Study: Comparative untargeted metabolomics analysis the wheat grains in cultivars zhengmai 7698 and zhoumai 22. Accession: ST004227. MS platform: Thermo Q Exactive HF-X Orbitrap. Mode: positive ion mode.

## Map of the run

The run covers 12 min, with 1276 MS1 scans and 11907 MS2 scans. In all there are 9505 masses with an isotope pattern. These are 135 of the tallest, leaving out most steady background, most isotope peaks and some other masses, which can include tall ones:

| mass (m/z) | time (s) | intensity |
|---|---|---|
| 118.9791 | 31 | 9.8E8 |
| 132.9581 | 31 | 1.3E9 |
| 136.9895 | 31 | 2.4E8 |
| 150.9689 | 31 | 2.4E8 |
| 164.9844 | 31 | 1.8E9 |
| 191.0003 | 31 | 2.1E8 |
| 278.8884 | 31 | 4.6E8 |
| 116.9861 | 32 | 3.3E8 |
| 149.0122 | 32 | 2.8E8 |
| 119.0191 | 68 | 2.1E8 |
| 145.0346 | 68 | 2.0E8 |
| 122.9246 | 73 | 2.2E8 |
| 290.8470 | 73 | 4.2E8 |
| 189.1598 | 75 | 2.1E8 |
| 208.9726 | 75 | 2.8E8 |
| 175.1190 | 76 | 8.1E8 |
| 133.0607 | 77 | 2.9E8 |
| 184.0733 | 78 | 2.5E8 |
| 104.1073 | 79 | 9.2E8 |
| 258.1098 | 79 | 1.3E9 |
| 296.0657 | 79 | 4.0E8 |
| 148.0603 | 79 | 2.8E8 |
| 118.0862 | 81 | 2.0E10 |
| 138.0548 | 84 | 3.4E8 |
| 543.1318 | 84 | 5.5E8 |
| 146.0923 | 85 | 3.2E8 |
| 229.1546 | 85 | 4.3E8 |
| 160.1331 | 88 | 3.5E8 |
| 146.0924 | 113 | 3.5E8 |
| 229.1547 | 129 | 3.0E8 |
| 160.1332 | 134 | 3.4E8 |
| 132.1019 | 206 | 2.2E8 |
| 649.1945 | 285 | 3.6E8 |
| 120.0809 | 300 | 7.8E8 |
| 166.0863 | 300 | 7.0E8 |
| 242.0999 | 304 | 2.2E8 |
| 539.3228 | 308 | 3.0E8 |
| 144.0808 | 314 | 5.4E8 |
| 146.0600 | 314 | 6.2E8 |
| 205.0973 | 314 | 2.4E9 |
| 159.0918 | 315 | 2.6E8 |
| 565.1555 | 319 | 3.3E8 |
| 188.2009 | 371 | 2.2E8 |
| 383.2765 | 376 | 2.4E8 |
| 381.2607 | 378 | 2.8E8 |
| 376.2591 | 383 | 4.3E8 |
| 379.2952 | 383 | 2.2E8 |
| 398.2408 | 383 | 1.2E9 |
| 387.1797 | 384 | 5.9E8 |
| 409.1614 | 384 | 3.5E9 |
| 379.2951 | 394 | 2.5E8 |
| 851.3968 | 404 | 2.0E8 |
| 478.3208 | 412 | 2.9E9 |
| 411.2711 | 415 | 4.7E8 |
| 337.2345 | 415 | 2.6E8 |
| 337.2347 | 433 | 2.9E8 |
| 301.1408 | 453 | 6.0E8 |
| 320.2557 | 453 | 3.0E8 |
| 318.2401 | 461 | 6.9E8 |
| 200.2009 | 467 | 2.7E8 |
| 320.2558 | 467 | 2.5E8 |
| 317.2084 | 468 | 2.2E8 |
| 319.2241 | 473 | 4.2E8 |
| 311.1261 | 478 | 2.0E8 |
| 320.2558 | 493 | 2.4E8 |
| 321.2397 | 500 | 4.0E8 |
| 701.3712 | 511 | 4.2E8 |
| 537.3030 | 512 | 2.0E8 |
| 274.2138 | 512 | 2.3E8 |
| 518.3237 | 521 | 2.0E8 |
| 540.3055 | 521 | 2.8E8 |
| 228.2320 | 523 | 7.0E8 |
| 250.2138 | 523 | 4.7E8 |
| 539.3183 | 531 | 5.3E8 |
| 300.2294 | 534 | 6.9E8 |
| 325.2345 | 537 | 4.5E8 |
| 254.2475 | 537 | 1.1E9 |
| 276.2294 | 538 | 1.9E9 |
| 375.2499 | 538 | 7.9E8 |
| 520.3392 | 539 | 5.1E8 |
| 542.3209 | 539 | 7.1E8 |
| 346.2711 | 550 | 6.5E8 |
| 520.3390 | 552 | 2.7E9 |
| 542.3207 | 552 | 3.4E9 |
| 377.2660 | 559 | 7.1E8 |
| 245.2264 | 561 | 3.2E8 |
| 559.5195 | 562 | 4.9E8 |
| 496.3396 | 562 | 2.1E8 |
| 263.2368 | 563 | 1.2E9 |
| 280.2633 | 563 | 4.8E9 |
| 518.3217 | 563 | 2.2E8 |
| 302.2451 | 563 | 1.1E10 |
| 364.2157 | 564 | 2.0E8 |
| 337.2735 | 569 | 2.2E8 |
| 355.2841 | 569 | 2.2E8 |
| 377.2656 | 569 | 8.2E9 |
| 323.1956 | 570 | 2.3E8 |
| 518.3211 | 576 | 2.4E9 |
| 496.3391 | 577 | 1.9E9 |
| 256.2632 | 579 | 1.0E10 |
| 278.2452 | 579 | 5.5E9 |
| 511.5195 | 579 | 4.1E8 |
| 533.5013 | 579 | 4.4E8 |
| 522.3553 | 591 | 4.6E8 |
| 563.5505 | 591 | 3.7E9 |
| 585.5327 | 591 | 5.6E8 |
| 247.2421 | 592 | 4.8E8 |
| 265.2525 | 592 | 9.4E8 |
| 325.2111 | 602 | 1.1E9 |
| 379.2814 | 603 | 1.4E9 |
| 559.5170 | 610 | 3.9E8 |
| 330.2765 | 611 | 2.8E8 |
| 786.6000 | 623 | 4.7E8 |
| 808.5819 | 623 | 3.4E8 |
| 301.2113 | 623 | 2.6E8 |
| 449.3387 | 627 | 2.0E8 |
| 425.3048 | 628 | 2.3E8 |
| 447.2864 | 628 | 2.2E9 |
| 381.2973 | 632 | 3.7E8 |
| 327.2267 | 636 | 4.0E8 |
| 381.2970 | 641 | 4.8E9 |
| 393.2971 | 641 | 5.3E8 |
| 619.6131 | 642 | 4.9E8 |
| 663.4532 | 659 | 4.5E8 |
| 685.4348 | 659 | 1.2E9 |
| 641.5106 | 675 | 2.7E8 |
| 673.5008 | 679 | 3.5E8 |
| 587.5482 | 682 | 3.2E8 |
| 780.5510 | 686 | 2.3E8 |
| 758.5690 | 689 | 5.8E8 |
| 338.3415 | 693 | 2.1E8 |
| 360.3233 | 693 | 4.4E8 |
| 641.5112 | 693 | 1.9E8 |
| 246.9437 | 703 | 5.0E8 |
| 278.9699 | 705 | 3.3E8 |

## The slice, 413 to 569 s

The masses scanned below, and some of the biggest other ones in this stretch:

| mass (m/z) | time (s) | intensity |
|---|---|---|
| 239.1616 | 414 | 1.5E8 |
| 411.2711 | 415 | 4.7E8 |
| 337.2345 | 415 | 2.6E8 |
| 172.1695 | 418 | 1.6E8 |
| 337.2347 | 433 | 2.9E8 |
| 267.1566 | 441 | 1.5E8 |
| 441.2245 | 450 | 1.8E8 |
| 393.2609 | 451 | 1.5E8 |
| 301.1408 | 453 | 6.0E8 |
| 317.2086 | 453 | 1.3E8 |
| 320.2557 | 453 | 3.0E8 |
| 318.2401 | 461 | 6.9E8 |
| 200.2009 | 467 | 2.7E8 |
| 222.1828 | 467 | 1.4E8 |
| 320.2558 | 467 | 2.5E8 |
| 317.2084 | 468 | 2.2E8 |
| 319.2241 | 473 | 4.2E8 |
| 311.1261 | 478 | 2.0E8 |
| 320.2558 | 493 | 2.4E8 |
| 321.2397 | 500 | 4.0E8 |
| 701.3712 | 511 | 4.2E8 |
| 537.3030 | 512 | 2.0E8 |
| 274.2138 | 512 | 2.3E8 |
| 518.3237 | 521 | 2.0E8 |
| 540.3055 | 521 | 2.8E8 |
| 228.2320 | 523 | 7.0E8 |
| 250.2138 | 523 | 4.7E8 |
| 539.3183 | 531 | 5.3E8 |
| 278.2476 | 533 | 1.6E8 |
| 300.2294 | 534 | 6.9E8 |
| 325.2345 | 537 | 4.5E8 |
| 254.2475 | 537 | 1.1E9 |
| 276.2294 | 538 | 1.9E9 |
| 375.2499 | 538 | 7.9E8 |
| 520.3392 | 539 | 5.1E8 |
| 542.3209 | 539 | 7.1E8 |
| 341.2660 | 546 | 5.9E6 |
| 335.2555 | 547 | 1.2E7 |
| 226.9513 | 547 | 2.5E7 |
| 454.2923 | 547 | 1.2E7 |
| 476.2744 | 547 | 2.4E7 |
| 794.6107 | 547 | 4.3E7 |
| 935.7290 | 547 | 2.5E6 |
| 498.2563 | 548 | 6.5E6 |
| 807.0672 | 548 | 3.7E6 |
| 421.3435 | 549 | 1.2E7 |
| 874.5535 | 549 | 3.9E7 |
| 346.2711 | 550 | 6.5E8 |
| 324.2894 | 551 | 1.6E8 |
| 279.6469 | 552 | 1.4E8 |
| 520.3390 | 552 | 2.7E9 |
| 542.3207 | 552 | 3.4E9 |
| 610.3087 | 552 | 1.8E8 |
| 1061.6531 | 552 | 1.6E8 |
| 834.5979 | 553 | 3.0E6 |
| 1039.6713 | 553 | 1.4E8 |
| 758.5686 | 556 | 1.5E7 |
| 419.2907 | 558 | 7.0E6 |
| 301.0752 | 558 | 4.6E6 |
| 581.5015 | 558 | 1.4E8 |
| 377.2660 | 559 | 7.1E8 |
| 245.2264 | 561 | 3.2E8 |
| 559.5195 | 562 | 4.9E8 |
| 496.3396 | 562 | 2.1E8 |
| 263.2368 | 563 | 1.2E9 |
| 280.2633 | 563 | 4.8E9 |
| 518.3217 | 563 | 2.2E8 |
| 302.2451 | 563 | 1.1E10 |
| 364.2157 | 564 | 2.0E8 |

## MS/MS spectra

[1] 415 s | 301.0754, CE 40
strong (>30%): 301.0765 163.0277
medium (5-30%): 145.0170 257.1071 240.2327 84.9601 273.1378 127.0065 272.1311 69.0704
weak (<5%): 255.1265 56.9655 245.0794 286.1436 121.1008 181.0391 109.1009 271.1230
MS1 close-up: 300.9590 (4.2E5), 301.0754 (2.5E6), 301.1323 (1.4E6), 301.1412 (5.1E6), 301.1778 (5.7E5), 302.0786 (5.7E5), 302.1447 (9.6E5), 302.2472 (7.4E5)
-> Best ion formula, uncertain: C18H15NaOP+. Another ion of the same compound would help confirm this. The spectrum may be mixed.

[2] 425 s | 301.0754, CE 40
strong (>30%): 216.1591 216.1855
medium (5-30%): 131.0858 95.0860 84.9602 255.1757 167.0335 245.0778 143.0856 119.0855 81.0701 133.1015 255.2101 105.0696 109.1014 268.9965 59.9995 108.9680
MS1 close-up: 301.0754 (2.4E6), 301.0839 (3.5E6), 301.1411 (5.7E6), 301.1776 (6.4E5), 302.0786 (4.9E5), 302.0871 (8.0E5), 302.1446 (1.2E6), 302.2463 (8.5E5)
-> Low-mass fragments fit 143.0856 C11H11+, 131.0858 C10H11+, 119.0855 C9H11+, 95.0860 C7H11+, 81.0701 C6H9+. No confident formula. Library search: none. The spectrum may be mixed.

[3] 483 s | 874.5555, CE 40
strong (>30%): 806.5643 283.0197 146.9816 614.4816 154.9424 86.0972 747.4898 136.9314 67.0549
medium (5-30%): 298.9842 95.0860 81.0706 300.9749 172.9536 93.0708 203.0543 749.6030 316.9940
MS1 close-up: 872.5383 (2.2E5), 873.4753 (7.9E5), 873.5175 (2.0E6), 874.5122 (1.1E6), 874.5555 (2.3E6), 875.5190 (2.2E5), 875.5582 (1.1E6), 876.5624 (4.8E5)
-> Low-mass fragments fit 95.0860 C7H11+, 93.0708 C7H9+, 86.0972 C5H12N+, 81.0706 C6H9+, 67.0549 C5H7+. Often a marker: 86.0972 (leucine or isoleucine immonium); isomers are possible. No confident formula. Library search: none.

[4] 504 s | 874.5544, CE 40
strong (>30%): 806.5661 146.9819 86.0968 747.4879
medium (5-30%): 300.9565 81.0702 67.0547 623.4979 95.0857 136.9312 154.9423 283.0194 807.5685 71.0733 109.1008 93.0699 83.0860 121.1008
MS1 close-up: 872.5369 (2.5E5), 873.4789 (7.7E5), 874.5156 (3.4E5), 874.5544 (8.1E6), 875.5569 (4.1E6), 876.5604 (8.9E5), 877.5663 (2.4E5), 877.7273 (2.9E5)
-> Low-mass fragments fit 109.1008 C8H13+, 95.0857 C7H11+, 86.0968 C5H12N+, 81.0702 C6H9+, 67.0547 C5H7+. Often a marker: 86.0968 (leucine or isoleucine immonium); isomers are possible. No confident formula. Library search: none.

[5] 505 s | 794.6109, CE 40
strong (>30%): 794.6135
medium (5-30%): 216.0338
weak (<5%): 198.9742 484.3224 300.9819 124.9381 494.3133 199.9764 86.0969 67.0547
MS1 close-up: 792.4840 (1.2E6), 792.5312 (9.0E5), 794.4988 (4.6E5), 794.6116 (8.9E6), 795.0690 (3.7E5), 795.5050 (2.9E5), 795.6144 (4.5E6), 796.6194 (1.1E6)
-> Low-mass fragments fit 86.0969 C5H12N+, 67.0547 C5H7+. No confident formula. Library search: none.

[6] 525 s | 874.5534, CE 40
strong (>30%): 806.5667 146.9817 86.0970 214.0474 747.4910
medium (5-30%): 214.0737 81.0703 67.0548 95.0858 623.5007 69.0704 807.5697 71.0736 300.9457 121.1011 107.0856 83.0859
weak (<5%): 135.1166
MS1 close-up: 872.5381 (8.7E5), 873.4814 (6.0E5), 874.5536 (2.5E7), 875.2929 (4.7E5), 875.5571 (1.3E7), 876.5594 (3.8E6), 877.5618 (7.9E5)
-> Low-mass fragments fit 95.0858 C7H11+, 86.0970 C5H12N+, 81.0703 C6H9+, 69.0704 C5H9+, 67.0548 C5H7+. Often a marker: 86.0970 (leucine or isoleucine immonium); isomers are possible. No confident formula. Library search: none.

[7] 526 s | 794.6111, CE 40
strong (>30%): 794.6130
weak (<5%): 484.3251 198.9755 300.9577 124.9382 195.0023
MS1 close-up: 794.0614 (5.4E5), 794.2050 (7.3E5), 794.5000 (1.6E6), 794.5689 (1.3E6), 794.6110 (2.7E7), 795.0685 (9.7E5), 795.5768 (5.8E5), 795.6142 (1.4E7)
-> Best ion formula, uncertain: C44H85NNaO9+. Another ion of the same compound would help confirm this. Confidence 0.82.

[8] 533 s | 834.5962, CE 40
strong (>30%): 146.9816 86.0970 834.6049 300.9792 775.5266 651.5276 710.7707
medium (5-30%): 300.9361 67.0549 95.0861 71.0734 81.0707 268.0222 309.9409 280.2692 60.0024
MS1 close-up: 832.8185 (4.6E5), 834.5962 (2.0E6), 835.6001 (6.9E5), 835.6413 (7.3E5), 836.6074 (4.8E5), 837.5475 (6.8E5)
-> Neutral losses: C3H9N to 775.5266. Ion C46H86NNaO8P+, likely [M+Na]+ of C46H86NO8P; structure open. Confidence 0.78. Likely class: Glycerophospholipids. This scan alone may not settle the call.

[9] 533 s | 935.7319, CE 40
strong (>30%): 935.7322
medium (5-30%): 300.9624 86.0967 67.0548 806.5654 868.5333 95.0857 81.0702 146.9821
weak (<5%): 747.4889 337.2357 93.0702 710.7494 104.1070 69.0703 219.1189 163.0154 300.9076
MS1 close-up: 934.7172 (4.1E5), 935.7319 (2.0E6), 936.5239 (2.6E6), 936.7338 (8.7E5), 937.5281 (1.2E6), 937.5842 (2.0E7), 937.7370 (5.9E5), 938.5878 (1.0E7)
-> Low-mass fragments fit 95.0857 C7H11+, 93.0702 C7H9+, 86.0967 C5H12N+, 81.0702 C6H9+, 67.0548 C5H7+. Often a marker: 86.0967 (leucine or isoleucine immonium); isomers are possible. No confident formula. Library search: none.

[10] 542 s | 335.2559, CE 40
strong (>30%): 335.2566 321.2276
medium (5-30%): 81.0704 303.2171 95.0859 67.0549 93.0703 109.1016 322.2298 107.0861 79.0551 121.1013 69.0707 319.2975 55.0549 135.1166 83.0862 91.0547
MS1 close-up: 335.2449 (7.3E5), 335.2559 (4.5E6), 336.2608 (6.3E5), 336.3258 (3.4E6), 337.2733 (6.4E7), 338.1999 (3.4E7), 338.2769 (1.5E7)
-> The ion is C19H36NaO3+. Another ion of the same compound would help confirm this. Confidence 0.98.

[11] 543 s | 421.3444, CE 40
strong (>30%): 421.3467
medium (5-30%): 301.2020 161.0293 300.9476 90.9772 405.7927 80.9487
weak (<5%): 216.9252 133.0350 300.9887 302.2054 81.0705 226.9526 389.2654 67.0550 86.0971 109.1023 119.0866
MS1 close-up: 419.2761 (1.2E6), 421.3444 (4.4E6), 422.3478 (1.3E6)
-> Low-mass fragments fit 86.0971 C5H12N+, 81.0705 C6H9+, 67.0550 C5H7+. No confident formula. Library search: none.

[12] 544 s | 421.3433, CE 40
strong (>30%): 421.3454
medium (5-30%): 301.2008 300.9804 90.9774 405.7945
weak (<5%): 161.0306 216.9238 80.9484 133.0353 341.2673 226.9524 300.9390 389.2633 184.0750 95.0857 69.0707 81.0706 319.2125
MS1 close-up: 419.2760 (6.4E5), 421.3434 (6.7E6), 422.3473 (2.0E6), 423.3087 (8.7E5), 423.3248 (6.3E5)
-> The ion is C28H46NaO+. Another ion of the same compound would help confirm this.

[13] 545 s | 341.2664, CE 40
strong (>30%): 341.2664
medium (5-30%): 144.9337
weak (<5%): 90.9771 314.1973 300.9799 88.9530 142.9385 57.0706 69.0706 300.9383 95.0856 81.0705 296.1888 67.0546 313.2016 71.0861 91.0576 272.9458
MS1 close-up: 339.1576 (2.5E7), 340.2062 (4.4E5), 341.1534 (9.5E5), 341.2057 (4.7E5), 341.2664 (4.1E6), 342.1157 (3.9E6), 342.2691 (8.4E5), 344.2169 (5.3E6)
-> Low-mass fragments fit 95.0856 C7H11+, 81.0705 C6H9+, 69.0706 C5H9+, 67.0546 C5H7+, 57.0706 C4H9+. No confident formula. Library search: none.

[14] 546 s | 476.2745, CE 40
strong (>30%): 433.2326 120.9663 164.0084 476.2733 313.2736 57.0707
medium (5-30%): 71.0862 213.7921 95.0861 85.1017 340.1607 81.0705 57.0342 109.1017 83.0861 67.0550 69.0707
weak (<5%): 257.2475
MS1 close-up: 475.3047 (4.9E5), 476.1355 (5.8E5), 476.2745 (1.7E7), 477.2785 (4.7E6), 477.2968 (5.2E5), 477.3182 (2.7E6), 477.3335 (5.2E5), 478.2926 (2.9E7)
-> Fragments: 433.2326 C19H39NaO7P+, 164.0084 C2H8NNaO4P+. Ion C21H44NNaO7P+, likely [M+Na]+ of C21H44NO7P; structure open. Confidence 0.98. Likely class: Glycerophospholipids.

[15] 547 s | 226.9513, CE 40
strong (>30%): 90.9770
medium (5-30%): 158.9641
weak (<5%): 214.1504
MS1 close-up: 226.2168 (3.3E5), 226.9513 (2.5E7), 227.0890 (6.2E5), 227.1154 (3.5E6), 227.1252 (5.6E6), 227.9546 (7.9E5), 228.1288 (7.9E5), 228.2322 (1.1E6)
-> Reads as salt cluster ion. This scan alone may not settle the call. Confidence 0.95.

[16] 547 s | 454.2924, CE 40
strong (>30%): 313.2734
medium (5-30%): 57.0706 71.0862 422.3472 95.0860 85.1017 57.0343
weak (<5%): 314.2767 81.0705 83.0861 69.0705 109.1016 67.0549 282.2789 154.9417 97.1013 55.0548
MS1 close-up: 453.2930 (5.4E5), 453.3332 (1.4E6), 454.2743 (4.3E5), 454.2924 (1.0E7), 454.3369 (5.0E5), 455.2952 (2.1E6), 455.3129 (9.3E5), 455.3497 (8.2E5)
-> Comes out with scan 14, and the two masses fit one molecule, C21H44NO7P, as [M+Na]+ there and [M+H]+ here. Fragments: 313.2734 C19H37O3+, 71.0862 C5H11+, 57.0706 C4H9+. Level 3: LPE 16:0 | C21H44NO7P | [M+H]+.

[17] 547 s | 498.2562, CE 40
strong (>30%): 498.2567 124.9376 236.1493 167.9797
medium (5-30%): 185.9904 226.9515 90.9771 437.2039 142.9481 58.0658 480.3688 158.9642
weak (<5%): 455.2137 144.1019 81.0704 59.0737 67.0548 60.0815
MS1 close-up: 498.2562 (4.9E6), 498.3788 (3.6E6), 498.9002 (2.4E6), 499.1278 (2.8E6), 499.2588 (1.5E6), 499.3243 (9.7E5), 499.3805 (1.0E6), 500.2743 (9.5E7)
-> Low-mass fragments fit 81.0704 C6H9+, 67.0548 C5H7+, 60.0815 C3H10N+, 58.0658 C3H8N+. No confident formula. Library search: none. The spectrum may be mixed.

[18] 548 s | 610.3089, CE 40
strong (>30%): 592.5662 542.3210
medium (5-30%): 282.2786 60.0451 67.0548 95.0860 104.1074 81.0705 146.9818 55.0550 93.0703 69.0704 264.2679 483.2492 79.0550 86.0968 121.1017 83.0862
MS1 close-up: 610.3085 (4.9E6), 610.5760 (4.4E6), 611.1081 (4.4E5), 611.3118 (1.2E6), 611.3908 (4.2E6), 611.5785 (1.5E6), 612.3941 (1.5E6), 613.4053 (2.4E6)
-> Low-mass fragments fit 104.1074 C5H14NO+, 95.0860 C7H11+, 81.0705 C6H9+, 67.0548 C5H7+, 60.0451 C2H6NO+. Often a marker: 104.1074 (choline); isomers are possible. No confident formula. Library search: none.

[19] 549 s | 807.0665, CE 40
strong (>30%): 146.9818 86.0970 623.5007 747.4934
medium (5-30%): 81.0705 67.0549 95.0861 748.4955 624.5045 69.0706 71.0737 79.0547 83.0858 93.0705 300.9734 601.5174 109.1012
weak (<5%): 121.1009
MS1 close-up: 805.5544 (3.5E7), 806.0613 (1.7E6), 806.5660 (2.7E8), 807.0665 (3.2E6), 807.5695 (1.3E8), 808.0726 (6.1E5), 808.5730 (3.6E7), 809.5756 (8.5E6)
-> Low-mass fragments fit 95.0861 C7H11+, 86.0970 C5H12N+, 81.0705 C6H9+, 69.0706 C5H9+, 67.0549 C5H7+. Often a marker: 86.0970 (leucine or isoleucine immonium); isomers are possible. No confident formula. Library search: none. The spectrum may be mixed.

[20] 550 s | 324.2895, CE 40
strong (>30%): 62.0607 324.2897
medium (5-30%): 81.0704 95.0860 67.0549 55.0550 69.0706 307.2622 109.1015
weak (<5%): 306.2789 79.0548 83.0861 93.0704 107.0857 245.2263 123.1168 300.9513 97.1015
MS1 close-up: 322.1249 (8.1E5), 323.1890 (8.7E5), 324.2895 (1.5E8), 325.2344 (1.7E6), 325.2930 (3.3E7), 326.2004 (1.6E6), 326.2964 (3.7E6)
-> Assigned ions: 95.0860 C7H11+, 81.0704 C6H9+, 67.0549 C5H7+, 62.0607 C2H8NO+. Lipid NAE 18:2 (C20H37NO2, [M+H]+); chains and positions are not fixed. Confidence 0.99.

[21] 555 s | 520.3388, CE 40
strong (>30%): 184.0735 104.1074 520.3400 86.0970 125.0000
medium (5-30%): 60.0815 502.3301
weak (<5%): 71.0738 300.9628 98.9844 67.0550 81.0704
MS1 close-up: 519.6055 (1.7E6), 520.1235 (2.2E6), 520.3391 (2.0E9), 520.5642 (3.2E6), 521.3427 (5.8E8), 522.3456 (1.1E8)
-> Assigned ions: 184.0735 C5H15NO4P+, 104.1074 C5H14NO+, 86.0970 C5H12N+. Lipid: LPC 18:2 (C26H50NO7P, [M+H]+).

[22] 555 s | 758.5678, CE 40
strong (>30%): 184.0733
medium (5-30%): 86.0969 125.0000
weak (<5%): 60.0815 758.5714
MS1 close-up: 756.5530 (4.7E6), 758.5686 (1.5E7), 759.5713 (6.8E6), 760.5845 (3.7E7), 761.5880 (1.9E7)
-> Assigned ions: 184.0733 C5H15NO4P+, 125.0000 C2H6O4P+, 86.0969 C5H12N+. phosphatidylcholine; PC 34:2; C42H80NO8P; [M+H]+.

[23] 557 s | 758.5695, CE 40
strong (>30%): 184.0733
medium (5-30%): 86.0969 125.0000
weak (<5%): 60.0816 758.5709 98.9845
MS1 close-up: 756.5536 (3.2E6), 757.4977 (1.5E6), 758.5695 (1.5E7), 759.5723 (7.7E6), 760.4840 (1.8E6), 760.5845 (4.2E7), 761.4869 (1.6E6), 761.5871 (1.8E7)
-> Assigned ions: 184.0733 C5H15NO4P+, 125.0000 C2H6O4P+, 86.0969 C5H12N+. [M+H]+ of PC 34:2, C42H80NO8P (rule-based lipid annotation).

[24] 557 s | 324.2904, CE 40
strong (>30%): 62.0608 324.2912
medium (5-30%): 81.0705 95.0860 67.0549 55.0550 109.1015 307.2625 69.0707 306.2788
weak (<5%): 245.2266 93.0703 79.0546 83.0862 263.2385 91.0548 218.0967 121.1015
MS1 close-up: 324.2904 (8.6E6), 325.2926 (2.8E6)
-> Peaks explained: 81.0705 C6H9+, 62.0608 C2H8NO+. Lipid NAE 18:2 (C20H37NO2, [M+H]+); chains and positions are not fixed. Confidence 0.98.

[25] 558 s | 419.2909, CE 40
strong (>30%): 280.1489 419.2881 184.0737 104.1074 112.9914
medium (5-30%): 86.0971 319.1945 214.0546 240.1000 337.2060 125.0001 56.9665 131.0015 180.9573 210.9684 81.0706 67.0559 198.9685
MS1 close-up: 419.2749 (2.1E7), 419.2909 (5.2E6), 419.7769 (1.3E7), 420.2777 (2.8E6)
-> Low-mass fragments fit 104.1074 C5H14NO+, 86.0971 C5H12N+, 81.0706 C6H9+. Often a marker: 104.1074 (choline); isomers are possible. No confident formula. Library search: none. The spectrum may be mixed.

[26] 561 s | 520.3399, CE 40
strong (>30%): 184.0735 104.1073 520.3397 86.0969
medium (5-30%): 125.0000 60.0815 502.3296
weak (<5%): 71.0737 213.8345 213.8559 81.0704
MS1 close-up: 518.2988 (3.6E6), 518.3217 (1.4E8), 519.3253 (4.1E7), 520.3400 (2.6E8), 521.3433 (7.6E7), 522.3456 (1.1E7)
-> Assigned product ions: 184.0735 C5H15NO4P+, 104.1073 C5H14NO+, 86.0969 C5H12N+. Level 3: LPC 18:2 | C26H50NO7P | [M+H]+. The chain is known only by its carbons and double bonds.

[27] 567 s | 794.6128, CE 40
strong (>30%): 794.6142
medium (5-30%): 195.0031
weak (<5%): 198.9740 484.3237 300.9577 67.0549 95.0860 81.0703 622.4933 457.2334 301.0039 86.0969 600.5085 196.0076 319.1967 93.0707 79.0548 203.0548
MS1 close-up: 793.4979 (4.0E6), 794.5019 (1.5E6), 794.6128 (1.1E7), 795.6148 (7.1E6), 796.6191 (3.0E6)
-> Low-mass fragments fit 95.0860 C7H11+, 93.0707 C7H9+, 86.0969 C5H12N+, 81.0703 C6H9+, 67.0549 C5H7+. No confident formula. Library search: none.

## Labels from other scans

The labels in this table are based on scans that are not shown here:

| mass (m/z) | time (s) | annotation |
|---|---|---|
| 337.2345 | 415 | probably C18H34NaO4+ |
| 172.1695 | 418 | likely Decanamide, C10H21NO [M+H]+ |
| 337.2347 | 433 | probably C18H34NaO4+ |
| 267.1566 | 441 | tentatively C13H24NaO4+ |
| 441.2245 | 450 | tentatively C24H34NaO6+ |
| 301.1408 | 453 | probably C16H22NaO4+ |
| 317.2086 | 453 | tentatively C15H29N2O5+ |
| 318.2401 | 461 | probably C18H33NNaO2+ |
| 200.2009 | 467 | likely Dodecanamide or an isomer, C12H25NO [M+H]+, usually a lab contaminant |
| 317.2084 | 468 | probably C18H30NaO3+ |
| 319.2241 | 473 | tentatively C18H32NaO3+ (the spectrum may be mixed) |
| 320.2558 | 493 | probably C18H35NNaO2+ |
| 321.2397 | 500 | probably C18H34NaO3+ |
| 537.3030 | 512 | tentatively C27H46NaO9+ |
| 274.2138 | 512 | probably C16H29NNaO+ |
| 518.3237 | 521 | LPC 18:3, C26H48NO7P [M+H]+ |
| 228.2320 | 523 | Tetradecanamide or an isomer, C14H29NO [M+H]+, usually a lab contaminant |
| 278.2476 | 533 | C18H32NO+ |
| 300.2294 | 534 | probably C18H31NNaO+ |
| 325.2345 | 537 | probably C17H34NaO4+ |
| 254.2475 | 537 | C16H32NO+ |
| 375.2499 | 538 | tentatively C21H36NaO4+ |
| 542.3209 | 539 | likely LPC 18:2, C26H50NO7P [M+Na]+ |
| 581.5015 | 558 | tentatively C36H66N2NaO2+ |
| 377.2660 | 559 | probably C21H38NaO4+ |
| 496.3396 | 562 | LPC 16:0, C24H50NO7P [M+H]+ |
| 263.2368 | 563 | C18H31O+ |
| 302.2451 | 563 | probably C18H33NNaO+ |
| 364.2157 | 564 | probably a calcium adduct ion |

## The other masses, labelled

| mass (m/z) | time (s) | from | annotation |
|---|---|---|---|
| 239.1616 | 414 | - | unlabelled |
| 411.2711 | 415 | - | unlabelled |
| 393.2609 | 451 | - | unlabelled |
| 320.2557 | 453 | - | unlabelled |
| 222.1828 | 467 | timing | probably [M+Na]+ of the molecule that gives 200.2009 (likely Dodecanamide or an isomer), usually a lab contaminant |
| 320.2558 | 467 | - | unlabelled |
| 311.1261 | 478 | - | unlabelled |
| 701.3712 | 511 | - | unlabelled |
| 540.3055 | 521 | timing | probably [M+Na]+ of the molecule that gives 518.3237 (LPC 18:3) |
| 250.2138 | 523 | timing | probably [M+Na]+ of the molecule that gives 228.2320 (Tetradecanamide or an isomer), usually a lab contaminant |
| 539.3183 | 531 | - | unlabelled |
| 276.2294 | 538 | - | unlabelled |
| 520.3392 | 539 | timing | probably [M+H]+ of the molecule that gives 542.3209 (likely LPC 18:2) |
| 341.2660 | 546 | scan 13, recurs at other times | unlabelled (perhaps background, or a peak's tail) |
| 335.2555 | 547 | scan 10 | probably C19H36NaO3+ |
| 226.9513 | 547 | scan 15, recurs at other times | probably a salt cluster ion (perhaps background, or a peak's tail) |
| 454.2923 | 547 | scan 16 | LPE 16:0, C21H44NO7P [M+H]+ |
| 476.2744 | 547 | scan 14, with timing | probably [M+Na]+ of the molecule that gives 454.2923 (LPE 16:0) |
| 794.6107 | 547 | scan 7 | tentatively C44H85NNaO9+ |
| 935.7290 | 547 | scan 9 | unlabelled |
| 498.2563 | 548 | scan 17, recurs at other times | unlabelled (perhaps background, or a peak's tail) |
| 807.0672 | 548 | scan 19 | unlabelled |
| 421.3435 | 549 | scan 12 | probably C28H46NaO+ |
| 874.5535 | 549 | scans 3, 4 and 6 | unlabelled |
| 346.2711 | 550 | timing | probably [M+Na]+ of the molecule that gives 324.2894 (NAE 18:2) |
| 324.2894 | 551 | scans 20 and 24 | NAE 18:2, C20H37NO2 [M+H]+ |
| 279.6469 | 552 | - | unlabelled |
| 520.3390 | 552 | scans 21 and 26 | LPC 18:2, C26H50NO7P [M+H]+ |
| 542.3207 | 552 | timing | probably [M+Na]+ of the molecule that gives 520.3390 (LPC 18:2) |
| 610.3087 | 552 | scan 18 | unlabelled |
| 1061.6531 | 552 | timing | probably [2M+Na]+ of the molecule that gives 520.3390 (LPC 18:2) |
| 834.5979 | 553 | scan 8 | probably C46H86NO8P [M+Na]+ |
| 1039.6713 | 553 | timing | probably [2M+H]+ of the molecule that gives 520.3390 (LPC 18:2) |
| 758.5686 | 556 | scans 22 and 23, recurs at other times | PC 34:2, C42H80NO8P [M+H]+ (perhaps background, or a peak's tail) |
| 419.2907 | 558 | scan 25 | unlabelled |
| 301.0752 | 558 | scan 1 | tentatively C18H15NaOP+ (the spectrum may be mixed) |
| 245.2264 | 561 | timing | probably [M+H-H2O]+ of the molecule that gives 263.2368 (C18H30O) |
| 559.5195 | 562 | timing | probably [2M+H]+ of the molecule that gives 302.2451 (C18H33NO) |
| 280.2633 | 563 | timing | probably [M+H]+ of the molecule that gives 302.2451 (C18H33NO) |
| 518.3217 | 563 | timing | probably [M+Na]+ of the molecule that gives 496.3396 (LPC 16:0) |

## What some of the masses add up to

- At 467 s, 2 masses probably come from one molecule, likely Dodecanamide or an isomer (C12H25NO), usually a lab contaminant: 200.2009 [M+H]+ and 222.1828 [M+Na]+.
- At 521 s, 2 masses probably come from one molecule, LPC 18:3 (C26H48NO7P): 518.3237 [M+H]+ and 540.3055 [M+Na]+.
- At 523 s, 2 masses probably come from one molecule, Tetradecanamide or an isomer (C14H29NO), usually a lab contaminant: 228.2320 [M+H]+ and 250.2138 [M+Na]+.
- At 539 s, 2 masses probably come from one molecule, likely LPC 18:2 (C26H50NO7P): 542.3209 [M+Na]+ and 520.3392 [M+H]+.
- At 547 s, 2 masses probably come from one molecule, LPE 16:0 (C21H44NO7P): 454.2923 [M+H]+ and 476.2744 [M+Na]+.
- At 551 s, 2 masses probably come from one molecule, NAE 18:2 (C20H37NO2): 324.2894 [M+H]+ and 346.2711 [M+Na]+.
- At 552 s, 4 masses probably come from one molecule, LPC 18:2 (C26H50NO7P): 520.3390 [M+H]+, 542.3207 [M+Na]+, 1039.6713 [2M+H]+ and 1061.6531 [2M+Na]+.
- At 562 s, 2 masses probably come from one molecule, LPC 16:0 (C24H50NO7P): 496.3396 [M+H]+ and 518.3217 [M+Na]+.
- At 563 s, 2 masses probably come from one molecule, C18H30O: 263.2368 [M+H]+ and 245.2264 [M+H-H2O]+.
- At 563 s, 3 masses probably come from one molecule, C18H33NO: 302.2451 [M+Na]+, 280.2633 [M+H]+ and 559.5195 [2M+H]+.